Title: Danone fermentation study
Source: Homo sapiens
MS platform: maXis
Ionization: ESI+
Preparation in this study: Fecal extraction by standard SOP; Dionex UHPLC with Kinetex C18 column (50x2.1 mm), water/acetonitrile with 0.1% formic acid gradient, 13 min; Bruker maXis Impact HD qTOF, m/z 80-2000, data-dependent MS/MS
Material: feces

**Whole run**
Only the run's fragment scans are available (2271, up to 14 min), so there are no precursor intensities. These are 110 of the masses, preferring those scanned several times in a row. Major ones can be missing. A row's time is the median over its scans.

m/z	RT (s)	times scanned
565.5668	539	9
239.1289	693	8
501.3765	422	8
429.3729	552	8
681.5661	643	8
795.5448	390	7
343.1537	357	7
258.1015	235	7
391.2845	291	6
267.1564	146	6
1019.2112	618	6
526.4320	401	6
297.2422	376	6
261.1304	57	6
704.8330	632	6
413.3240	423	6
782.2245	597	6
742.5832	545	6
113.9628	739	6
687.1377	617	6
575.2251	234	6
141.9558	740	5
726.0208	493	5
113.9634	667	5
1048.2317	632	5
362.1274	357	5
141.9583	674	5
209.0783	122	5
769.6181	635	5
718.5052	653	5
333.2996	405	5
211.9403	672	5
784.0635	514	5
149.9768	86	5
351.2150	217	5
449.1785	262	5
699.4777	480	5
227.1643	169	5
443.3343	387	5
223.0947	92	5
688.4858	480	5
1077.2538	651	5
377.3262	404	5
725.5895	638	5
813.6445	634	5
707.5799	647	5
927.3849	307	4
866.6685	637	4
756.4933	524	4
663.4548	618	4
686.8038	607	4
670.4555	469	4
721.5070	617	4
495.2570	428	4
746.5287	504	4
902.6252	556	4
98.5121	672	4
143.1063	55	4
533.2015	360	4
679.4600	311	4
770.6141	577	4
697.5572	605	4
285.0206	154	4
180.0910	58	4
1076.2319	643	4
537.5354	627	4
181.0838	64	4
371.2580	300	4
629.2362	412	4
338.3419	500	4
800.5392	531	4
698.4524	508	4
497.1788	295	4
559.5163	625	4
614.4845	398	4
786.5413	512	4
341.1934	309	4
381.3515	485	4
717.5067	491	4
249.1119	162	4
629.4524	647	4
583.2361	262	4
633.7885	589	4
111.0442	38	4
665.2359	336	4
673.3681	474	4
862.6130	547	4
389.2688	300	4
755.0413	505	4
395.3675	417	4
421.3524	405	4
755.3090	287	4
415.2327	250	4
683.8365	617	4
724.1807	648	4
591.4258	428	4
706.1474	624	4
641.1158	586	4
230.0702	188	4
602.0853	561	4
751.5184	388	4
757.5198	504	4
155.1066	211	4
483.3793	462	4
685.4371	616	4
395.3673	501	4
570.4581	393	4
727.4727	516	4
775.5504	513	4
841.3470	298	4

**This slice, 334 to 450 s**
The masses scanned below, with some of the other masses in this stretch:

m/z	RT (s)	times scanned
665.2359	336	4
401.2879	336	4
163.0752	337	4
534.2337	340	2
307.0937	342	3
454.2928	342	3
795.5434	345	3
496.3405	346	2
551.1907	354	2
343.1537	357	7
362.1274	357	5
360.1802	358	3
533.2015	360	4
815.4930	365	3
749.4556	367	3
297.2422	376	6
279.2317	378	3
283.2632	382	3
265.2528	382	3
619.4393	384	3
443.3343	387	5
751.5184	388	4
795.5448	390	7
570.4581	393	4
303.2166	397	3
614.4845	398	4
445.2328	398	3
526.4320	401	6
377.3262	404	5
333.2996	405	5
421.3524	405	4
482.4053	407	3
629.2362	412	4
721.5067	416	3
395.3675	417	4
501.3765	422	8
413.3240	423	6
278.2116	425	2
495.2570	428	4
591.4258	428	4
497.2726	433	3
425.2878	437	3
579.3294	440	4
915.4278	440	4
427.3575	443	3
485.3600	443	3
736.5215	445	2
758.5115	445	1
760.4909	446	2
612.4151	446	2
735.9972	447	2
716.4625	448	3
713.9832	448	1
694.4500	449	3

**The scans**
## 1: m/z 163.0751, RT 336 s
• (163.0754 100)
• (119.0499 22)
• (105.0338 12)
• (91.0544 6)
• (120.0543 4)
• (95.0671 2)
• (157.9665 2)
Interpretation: Composition C10H11O2+; not identified further.
Peak assignments: 91.0544: C7H7+ loss of C3H4O2; 105.0338: C7H5O+ loss of C3H6O; 119.0499: C8H7O+ loss of C2H4O; 163.0754: C10H11O2+ precursor

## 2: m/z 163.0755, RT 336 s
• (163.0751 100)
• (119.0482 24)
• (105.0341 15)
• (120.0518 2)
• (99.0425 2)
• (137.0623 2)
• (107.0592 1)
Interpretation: Composition C10H11O2+; not identified further.
Peak assignments: 105.0341: C7H5O+ loss of C3H6O; 119.0482: C8H7O+ loss of C2H4O; 163.0751: C10H11O2+ precursor
Possible structures for C10H10O2 [M+H]+ (probability): Benzoylacetone, CC(=O)CC(=O)c1ccccc1 14%; none of these 86%

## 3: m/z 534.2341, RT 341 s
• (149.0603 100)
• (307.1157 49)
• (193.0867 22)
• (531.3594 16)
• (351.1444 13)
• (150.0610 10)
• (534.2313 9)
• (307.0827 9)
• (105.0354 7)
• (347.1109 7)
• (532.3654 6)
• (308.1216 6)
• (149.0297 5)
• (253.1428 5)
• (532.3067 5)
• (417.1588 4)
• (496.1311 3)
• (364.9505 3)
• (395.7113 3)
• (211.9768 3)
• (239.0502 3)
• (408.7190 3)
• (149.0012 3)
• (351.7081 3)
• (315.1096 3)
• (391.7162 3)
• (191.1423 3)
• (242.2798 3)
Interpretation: Likely formula C27H32O10 ([M+NH4]+, ion C27H36NO10+). Class: Benzene and substituted derivatives.
Peak assignments: 149.0603: C9H9O2+; 193.0867: C11H13O3+; 253.1428: C14H21O4+; 307.1157: C16H19O6+; 347.1109: C18H19O7+; 351.1444: C18H23O7+; 534.2313: C27H36NO10+ precursor
Possible structures for C27H32O10 [M+NH4]+ (probability): O=C(CCCC(=O)OCCOCCOC(=O)c1ccccc1)OCCOCCOC(=O)c1ccccc1 (in silico) 20%; none of these 80%

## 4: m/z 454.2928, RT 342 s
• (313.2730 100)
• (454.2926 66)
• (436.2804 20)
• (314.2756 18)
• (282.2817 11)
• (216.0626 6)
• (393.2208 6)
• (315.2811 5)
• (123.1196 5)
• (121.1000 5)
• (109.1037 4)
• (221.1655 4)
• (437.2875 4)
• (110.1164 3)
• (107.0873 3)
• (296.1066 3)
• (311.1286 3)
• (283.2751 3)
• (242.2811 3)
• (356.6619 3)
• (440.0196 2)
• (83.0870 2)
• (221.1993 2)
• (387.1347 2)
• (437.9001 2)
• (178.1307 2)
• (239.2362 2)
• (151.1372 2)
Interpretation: LPE 16:0, C21H44NO7P, [M+H]+; lysophosphatidylethanolamine by its class-specific fragments.
Peak assignments: 121.1000: C9H13+; 216.0626: C5H15NO6P+; 313.2730: C19H37O3+; 436.2804: C21H43NO6P+ loss of H2O; 454.2926: C21H45NO7P+ precursor

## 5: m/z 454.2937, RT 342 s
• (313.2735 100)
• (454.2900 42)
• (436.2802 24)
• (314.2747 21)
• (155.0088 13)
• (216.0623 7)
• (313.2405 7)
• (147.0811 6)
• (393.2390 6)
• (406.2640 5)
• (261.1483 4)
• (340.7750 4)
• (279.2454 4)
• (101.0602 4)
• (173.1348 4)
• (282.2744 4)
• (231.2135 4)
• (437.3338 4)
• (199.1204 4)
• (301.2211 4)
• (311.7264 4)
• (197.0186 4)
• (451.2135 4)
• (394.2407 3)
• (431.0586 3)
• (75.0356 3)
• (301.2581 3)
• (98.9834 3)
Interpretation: Lipid: LPE 16:0 (C21H44NO7P, [M+H]+).
Peak assignments: 147.0811: C10H11O+; 216.0623: C5H15NO6P+; 313.2735: C19H37O3+; 393.2390: C19H38O6P+ loss of C2H7NO; 436.2802: C21H43NO6P+ loss of H2O; 454.2900: C21H45NO7P+ precursor

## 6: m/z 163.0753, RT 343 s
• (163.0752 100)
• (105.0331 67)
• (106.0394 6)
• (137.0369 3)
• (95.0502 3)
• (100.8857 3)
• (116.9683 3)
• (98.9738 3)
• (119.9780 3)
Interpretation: Composition C10H11O2+; not identified further.
Peak assignments: 105.0331: C7H5O+ loss of C3H6O; 163.0752: C10H11O2+ precursor
Possible structures for C10H10O2 [M+H]+ (probability): Allyl benzoate, C=CCOC(=O)c1ccccc1 15%; Benzoylacetone, CC(=O)CC(=O)c1ccccc1 15%; none of these 70%

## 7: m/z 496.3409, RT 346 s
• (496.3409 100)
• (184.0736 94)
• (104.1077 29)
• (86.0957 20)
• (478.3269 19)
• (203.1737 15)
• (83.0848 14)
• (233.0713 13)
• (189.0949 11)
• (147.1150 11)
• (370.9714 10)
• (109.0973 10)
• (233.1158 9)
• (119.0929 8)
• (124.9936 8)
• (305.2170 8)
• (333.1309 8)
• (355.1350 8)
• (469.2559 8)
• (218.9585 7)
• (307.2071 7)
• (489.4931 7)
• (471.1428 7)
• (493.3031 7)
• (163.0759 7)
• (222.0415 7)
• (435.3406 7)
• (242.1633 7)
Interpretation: LPC 16:0, C24H50NO7P, [M+H]+; lysophosphatidylcholine by its class-specific fragments. The spectrum gives chain length, not branching or attachment site.
Peak assignments: 83.0848: C6H11+; 86.0957: C5H12N+; 104.1077: C5H14NO+; 163.0759: C10H11O2+; 184.0736: C5H15NO4P+; 233.1158: C14H17O3+; 478.3269: C24H49NO6P+ loss of H2O; 496.3409: C24H51NO7P+ precursor

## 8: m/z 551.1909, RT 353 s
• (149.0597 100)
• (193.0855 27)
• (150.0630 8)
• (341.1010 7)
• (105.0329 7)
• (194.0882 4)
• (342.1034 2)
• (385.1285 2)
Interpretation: Likely formula C30H30O10 ([M+H]+, ion C30H31O10+). Class: Benzene and substituted derivatives.
Peak assignments: 105.0329: C7H5O+; 149.0597: C9H9O2+; 193.0855: C11H13O3+; 341.1010: C19H17O6+
Possible structures for C30H30O10 [M+H]+ (probability): O=C(OCCOCCOC(=O)c1ccccc1C(=O)OCCOCCOC(=O)c1ccccc1)c1ccccc1 (in silico) 22%; none of these 78%

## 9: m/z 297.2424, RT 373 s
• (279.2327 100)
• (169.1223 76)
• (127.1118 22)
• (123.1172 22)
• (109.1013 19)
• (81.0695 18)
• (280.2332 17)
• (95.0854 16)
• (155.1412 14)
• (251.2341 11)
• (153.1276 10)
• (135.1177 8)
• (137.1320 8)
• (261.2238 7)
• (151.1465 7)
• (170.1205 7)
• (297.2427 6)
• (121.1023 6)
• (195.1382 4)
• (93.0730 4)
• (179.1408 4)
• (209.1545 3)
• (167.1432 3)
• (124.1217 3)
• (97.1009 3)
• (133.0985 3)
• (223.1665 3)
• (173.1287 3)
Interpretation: Composition C18H33O3+; not identified further.
Peak assignments: 81.0695: C6H9+; 95.0854: C7H11+; 109.1013: C8H13+; 123.1172: C9H15+; 127.1118: C8H15O+; 137.1320: C10H17+; 153.1276: C10H17O+; 169.1223: C10H17O2+; 195.1382: C12H19O2+; 279.2327: C18H31O2+ loss of H2O; 297.2427: C18H33O3+ precursor

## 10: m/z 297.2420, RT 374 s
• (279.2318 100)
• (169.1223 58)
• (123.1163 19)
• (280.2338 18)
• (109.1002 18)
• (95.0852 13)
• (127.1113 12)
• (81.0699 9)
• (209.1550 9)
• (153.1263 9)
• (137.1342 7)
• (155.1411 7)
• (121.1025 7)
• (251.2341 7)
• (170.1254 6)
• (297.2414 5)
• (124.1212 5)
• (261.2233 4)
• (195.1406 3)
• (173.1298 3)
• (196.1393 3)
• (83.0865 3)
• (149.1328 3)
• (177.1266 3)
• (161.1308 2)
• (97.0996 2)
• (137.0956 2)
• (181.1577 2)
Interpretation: Composition C18H33O3+; not identified further.
Peak assignments: 81.0699: C6H9+; 95.0852: C7H11+; 109.1002: C8H13+; 123.1163: C9H15+; 127.1113: C8H15O+; 153.1263: C10H17O+; 169.1223: C10H17O2+; 279.2318: C18H31O2+ loss of H2O; 297.2414: C18H33O3+ precursor

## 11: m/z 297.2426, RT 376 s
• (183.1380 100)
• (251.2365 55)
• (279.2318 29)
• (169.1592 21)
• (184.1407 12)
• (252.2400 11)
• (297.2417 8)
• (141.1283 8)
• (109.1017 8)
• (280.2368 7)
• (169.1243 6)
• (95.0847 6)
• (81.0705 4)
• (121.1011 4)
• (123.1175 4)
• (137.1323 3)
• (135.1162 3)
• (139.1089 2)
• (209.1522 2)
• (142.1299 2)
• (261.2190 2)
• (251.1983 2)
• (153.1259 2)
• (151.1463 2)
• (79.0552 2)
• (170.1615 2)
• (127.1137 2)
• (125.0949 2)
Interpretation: Composition C18H33O3+; not identified further.
Peak assignments: 81.0705: C6H9+; 95.0847: C7H11+; 109.1017: C8H13+; 169.1592: C11H21O+; 183.1380: C11H19O2+; 251.2365: C17H31O+ loss of CH2O2; 279.2318: C18H31O2+ loss of H2O; 297.2417: C18H33O3+ precursor

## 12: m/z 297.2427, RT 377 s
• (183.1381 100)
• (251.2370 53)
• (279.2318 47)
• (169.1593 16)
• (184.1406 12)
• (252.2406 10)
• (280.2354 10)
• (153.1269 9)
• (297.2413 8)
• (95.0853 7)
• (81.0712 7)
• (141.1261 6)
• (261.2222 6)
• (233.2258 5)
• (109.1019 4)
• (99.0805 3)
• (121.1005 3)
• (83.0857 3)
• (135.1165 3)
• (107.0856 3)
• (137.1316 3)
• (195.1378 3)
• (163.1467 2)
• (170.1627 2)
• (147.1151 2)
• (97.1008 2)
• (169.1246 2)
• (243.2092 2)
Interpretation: Composition C18H33O3+; not identified further.
Peak assignments: 95.0853: C7H11+; 153.1269: C10H17O+; 169.1593: C11H21O+; 183.1381: C11H19O2+; 233.2258: C17H29+ loss of CH2O2 + H2O; 251.2370: C17H31O+ loss of CH2O2; 261.2222: C18H29O+ loss of 2 H2O; 279.2318: C18H31O2+ loss of H2O; 297.2413: C18H33O3+ precursor

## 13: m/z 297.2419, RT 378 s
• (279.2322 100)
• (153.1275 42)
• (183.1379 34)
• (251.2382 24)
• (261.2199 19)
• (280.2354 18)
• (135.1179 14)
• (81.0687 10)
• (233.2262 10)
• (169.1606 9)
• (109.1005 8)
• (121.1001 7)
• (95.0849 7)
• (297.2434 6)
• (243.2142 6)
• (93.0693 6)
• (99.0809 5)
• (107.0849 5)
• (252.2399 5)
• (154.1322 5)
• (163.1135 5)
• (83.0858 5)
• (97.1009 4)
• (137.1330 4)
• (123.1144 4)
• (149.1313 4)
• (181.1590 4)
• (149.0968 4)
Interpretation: Likely formula C18H32O3 ([M+H]+, ion C18H33O3+).
Peak assignments: 83.0858: C6H11+; 93.0693: C7H9+; 95.0849: C7H11+; 97.1009: C7H13+; 99.0809: C6H11O+; 107.0849: C8H11+; 109.1005: C8H13+; 121.1001: C9H13+; 137.1330: C10H17+; 153.1275: C10H17O+; 183.1379: C11H19O2+; 233.2262: C17H29+ loss of CH2O2 + H2O; 261.2199: C18H29O+ loss of 2 H2O; 279.2322: C18H31O2+ loss of H2O; 297.2434: C18H33O3+ precursor

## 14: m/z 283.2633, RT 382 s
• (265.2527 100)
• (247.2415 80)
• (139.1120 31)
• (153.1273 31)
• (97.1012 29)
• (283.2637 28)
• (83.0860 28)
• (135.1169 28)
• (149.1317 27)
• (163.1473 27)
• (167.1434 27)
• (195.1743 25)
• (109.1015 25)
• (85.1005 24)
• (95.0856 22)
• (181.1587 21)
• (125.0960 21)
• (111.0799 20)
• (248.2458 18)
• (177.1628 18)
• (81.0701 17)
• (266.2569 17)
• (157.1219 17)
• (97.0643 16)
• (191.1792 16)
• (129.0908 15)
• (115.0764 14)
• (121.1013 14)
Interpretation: Composition C18H35O2+; not identified further.
Peak assignments: 81.0701: C6H9+; 83.0860: C6H11+; 85.1005: C6H13+; 95.0856: C7H11+; 97.0643: C6H9O+; 97.1012: C7H13+; 109.1015: C8H13+; 111.0799: C7H11O+; 121.1013: C9H13+; 125.0960: C8H13O+; 129.0908: C7H13O2+; 135.1169: C10H15+; 139.1120: C9H15O+; 149.1317: C11H17+; 153.1273: C10H17O+; 157.1219: C9H17O2+; 167.1434: C11H19O+; 181.1587: C12H21O+; 195.1743: C13H23O+ loss of C5H12O; 247.2415: C18H31+ loss of 2 H2O; 265.2527: C18H33O+ loss of H2O; 283.2637: C18H35O2+ precursor

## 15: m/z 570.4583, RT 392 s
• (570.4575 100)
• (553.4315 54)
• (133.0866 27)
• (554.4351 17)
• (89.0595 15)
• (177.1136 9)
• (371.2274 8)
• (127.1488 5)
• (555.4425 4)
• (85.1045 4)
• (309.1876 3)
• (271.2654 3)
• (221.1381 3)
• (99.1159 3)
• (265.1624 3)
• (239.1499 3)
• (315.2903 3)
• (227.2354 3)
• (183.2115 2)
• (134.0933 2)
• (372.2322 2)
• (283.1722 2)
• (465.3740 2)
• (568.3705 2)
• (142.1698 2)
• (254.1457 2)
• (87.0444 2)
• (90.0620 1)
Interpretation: Likely formula C29H60O9 ([M+NH4]+, ion C29H64NO9+).
Peak assignments: 89.0595: C4H9O2+; 99.1159: C7H15+; 127.1488: C9H19+; 133.0866: C6H13O3+; 177.1136: C11H15NO+•; 183.2115: C13H27+; 221.1381: C10H21O5+; 227.2354: C15H31O+; 239.1499: C10H23O6+; 371.2274: C16H35O9+; 553.4315: C29H61O9+ loss of NH3; 570.4575: C29H64NO9+ precursor
Possible structures for C29H60O9 [M+NH4]+ (probability): CCCCCCCCCCCCCOCCOCCOCCOCCOCCOCCOCCOCCO 33%; CC(C)CCCCCCCCCCOCCOCCOCCOCCOCCOCCOCCOCCO 7%; none of these 60%

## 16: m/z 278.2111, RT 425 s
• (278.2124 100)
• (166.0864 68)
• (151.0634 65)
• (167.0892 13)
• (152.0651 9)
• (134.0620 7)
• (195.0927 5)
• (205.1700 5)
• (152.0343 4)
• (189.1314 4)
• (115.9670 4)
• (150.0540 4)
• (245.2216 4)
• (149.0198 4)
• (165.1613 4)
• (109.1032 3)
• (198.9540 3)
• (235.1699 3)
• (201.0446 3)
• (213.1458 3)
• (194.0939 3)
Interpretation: Likely 2-Ethylhexyl 4-(dimethylamino)benzoate, CCCCC(CC)COC(=O)c1ccc(N(C)C)cc1 (C17H27NO2, [M+H]+). Class: Benzene and substituted derivatives. A better scan would help confirm this.
Peak assignments: 150.0540: C8H8NO2+; 151.0634: C8H9NO2+•; 166.0864: C9H12NO2+ (piece *OC(=O)c1ccc(N(C)C)cc1); 235.1699: C15H23O2+ loss of C2H5N; 278.2124: C17H28NO2+ precursor
Possible structures for C17H27NO2 [M+H]+ (probability): 2-Ethylhexyl 4-(dimethylamino)benzoate, CCCCC(CC)COC(=O)c1ccc(N(C)C)cc1 75%; octyl 4-(dimethylamino)benzoate, CCCCCCCCOC(=O)c1ccc(N(C)C)cc1 7%; none of these 18%

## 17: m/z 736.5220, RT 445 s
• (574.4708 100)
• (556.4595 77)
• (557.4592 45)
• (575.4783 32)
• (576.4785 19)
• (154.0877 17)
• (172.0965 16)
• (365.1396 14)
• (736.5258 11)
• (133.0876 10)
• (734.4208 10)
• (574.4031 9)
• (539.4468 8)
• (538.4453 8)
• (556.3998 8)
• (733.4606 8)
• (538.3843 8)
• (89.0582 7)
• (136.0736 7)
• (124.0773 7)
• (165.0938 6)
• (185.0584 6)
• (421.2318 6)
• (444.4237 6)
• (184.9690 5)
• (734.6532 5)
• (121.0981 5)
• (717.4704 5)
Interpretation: Ion formula probably C36H75NNaO12+. Another ion of the same compound would help confirm this.

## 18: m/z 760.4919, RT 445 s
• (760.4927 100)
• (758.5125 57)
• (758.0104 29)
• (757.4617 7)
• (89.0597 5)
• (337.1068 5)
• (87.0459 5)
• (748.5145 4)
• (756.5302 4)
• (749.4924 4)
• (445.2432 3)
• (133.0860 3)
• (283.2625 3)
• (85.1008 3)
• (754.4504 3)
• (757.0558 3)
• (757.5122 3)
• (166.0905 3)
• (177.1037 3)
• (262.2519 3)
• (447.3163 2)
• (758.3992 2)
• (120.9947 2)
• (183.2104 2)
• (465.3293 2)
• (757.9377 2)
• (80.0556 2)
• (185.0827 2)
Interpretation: Small ions: 133.0860 C6H13O3+, 89.0597 C4H9O2+.

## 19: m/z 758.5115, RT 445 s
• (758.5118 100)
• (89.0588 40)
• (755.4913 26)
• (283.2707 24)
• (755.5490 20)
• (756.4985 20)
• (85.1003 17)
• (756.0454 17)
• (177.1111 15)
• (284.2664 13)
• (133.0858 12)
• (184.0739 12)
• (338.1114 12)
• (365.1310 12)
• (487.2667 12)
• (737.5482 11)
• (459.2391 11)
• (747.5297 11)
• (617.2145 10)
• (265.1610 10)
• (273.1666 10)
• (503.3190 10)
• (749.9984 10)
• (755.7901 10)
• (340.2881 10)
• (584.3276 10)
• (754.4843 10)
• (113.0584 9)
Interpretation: Small ions: 89.0588 C4H9O2+, 85.1003 C6H13+. Possible markers: 89.0588 (polyethylene glycol unit).

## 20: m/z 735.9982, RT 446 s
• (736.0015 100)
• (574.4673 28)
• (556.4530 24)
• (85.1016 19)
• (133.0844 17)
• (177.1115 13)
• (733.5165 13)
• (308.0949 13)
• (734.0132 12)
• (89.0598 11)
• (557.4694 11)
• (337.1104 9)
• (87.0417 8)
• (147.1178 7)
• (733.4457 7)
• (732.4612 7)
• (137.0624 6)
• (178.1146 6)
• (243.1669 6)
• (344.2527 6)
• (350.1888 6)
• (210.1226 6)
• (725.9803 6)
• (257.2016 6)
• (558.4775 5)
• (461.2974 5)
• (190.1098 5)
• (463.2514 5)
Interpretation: Small ions: 89.0598 C4H9O2+, 85.1016 C6H13+. Possible markers: 89.0598 (polyethylene glycol unit).

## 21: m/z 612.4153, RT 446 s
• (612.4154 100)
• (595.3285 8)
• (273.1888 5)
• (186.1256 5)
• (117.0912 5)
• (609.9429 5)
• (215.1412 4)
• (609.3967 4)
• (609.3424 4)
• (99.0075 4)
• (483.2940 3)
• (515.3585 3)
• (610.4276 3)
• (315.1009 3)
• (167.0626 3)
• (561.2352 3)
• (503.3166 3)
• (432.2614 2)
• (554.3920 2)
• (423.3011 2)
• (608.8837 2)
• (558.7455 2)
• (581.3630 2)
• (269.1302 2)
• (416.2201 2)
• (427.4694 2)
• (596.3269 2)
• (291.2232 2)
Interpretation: Small ions: 117.0912 C6H13O2+, 99.0075 C4H3O3+.

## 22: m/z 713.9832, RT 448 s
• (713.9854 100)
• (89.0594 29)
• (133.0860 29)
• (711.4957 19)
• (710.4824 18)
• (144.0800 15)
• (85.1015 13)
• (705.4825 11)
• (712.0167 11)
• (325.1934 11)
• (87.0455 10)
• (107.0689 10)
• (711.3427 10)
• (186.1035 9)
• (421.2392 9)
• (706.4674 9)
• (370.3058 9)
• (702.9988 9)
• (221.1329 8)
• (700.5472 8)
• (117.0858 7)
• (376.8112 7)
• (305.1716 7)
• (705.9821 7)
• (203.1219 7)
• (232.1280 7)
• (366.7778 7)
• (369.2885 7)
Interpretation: Small ions: 144.0800 C10H10N+, 133.0860 C6H13O3+, 89.0594 C4H9O2+, 85.1015 C6H13+. Possible markers: 133.0860 (polyethylene glycol unit), 89.0594 (polyethylene glycol unit).

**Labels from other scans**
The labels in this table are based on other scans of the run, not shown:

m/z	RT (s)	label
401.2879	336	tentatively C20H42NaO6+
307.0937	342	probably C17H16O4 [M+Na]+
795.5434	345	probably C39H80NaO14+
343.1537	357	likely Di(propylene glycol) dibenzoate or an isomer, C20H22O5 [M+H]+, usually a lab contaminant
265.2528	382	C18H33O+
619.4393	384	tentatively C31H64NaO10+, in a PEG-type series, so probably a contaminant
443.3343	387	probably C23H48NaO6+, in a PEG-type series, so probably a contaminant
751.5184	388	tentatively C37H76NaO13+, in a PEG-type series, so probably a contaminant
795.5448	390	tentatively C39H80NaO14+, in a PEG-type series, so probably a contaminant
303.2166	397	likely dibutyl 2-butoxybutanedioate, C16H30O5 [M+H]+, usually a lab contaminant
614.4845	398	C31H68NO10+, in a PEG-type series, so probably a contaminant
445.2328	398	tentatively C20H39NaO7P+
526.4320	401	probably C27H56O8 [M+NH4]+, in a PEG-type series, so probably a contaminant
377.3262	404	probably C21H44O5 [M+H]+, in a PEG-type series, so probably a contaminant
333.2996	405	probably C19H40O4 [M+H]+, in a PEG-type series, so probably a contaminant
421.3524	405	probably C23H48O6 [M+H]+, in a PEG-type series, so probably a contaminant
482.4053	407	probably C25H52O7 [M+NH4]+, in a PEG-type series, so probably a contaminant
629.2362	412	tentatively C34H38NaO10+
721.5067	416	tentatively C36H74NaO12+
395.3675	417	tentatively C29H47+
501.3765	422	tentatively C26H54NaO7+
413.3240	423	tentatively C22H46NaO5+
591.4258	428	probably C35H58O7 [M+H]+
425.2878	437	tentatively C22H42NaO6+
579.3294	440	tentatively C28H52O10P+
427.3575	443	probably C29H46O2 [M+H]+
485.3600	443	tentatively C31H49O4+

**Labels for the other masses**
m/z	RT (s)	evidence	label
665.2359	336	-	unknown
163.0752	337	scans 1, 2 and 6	C10H11O2+
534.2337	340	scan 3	probably C27H32O10 [M+NH4]+
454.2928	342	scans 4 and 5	LPE 16:0, C21H44NO7P [M+H]+
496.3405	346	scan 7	LPC 16:0, C24H50NO7P [M+H]+
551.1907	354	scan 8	probably C30H30O10 [M+H]+
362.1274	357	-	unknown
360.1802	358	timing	probably [M+NH4]+ of the molecule that gives 343.1537 (likely Di(propylene glycol) dibenzoate or an isomer), usually a lab contaminant
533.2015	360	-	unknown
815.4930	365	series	probably an ethoxylated polymer, in a series with steps of C2H4O
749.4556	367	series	probably an ethoxylated polymer, in a series with steps of C2H4O
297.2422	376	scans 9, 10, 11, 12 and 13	probably C18H32O3 [M+H]+
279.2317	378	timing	probably [M+H-H2O]+ of the molecule that gives 297.2422 (C18H32O3)
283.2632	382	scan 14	C18H35O2+
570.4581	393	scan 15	probably C29H60O9 [M+NH4]+, in a PEG-type series, so probably a contaminant
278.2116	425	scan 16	likely 2-Ethylhexyl 4-(dimethylamino)benzoate, C17H27NO2 [M+H]+
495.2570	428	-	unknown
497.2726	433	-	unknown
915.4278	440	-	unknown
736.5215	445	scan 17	tentatively C36H75NNaO12+
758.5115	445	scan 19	unknown
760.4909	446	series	probably an ethoxylated polymer, in a series with steps of C2H4O
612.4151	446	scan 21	unknown
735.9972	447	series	probably an ethoxylated polymer, in a series with steps of C2H4O
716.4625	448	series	probably an ethoxylated polymer, in a series with steps of C2H4O
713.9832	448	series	probably an ethoxylated polymer, in a series with steps of C2H4O
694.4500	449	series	probably an ethoxylated polymer, in a series with steps of C2H4O

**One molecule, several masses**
- At 357 s, 2 masses probably come from one molecule, likely Di(propylene glycol) dibenzoate or an isomer (C20H22O5), usually a lab contaminant: 343.1537 [M+H]+ and 360.1802 [M+NH4]+.
- At 376 s, 2 masses probably come from one molecule, C18H32O3: 297.2422 [M+H]+ and 279.2317 [M+H-H2O]+.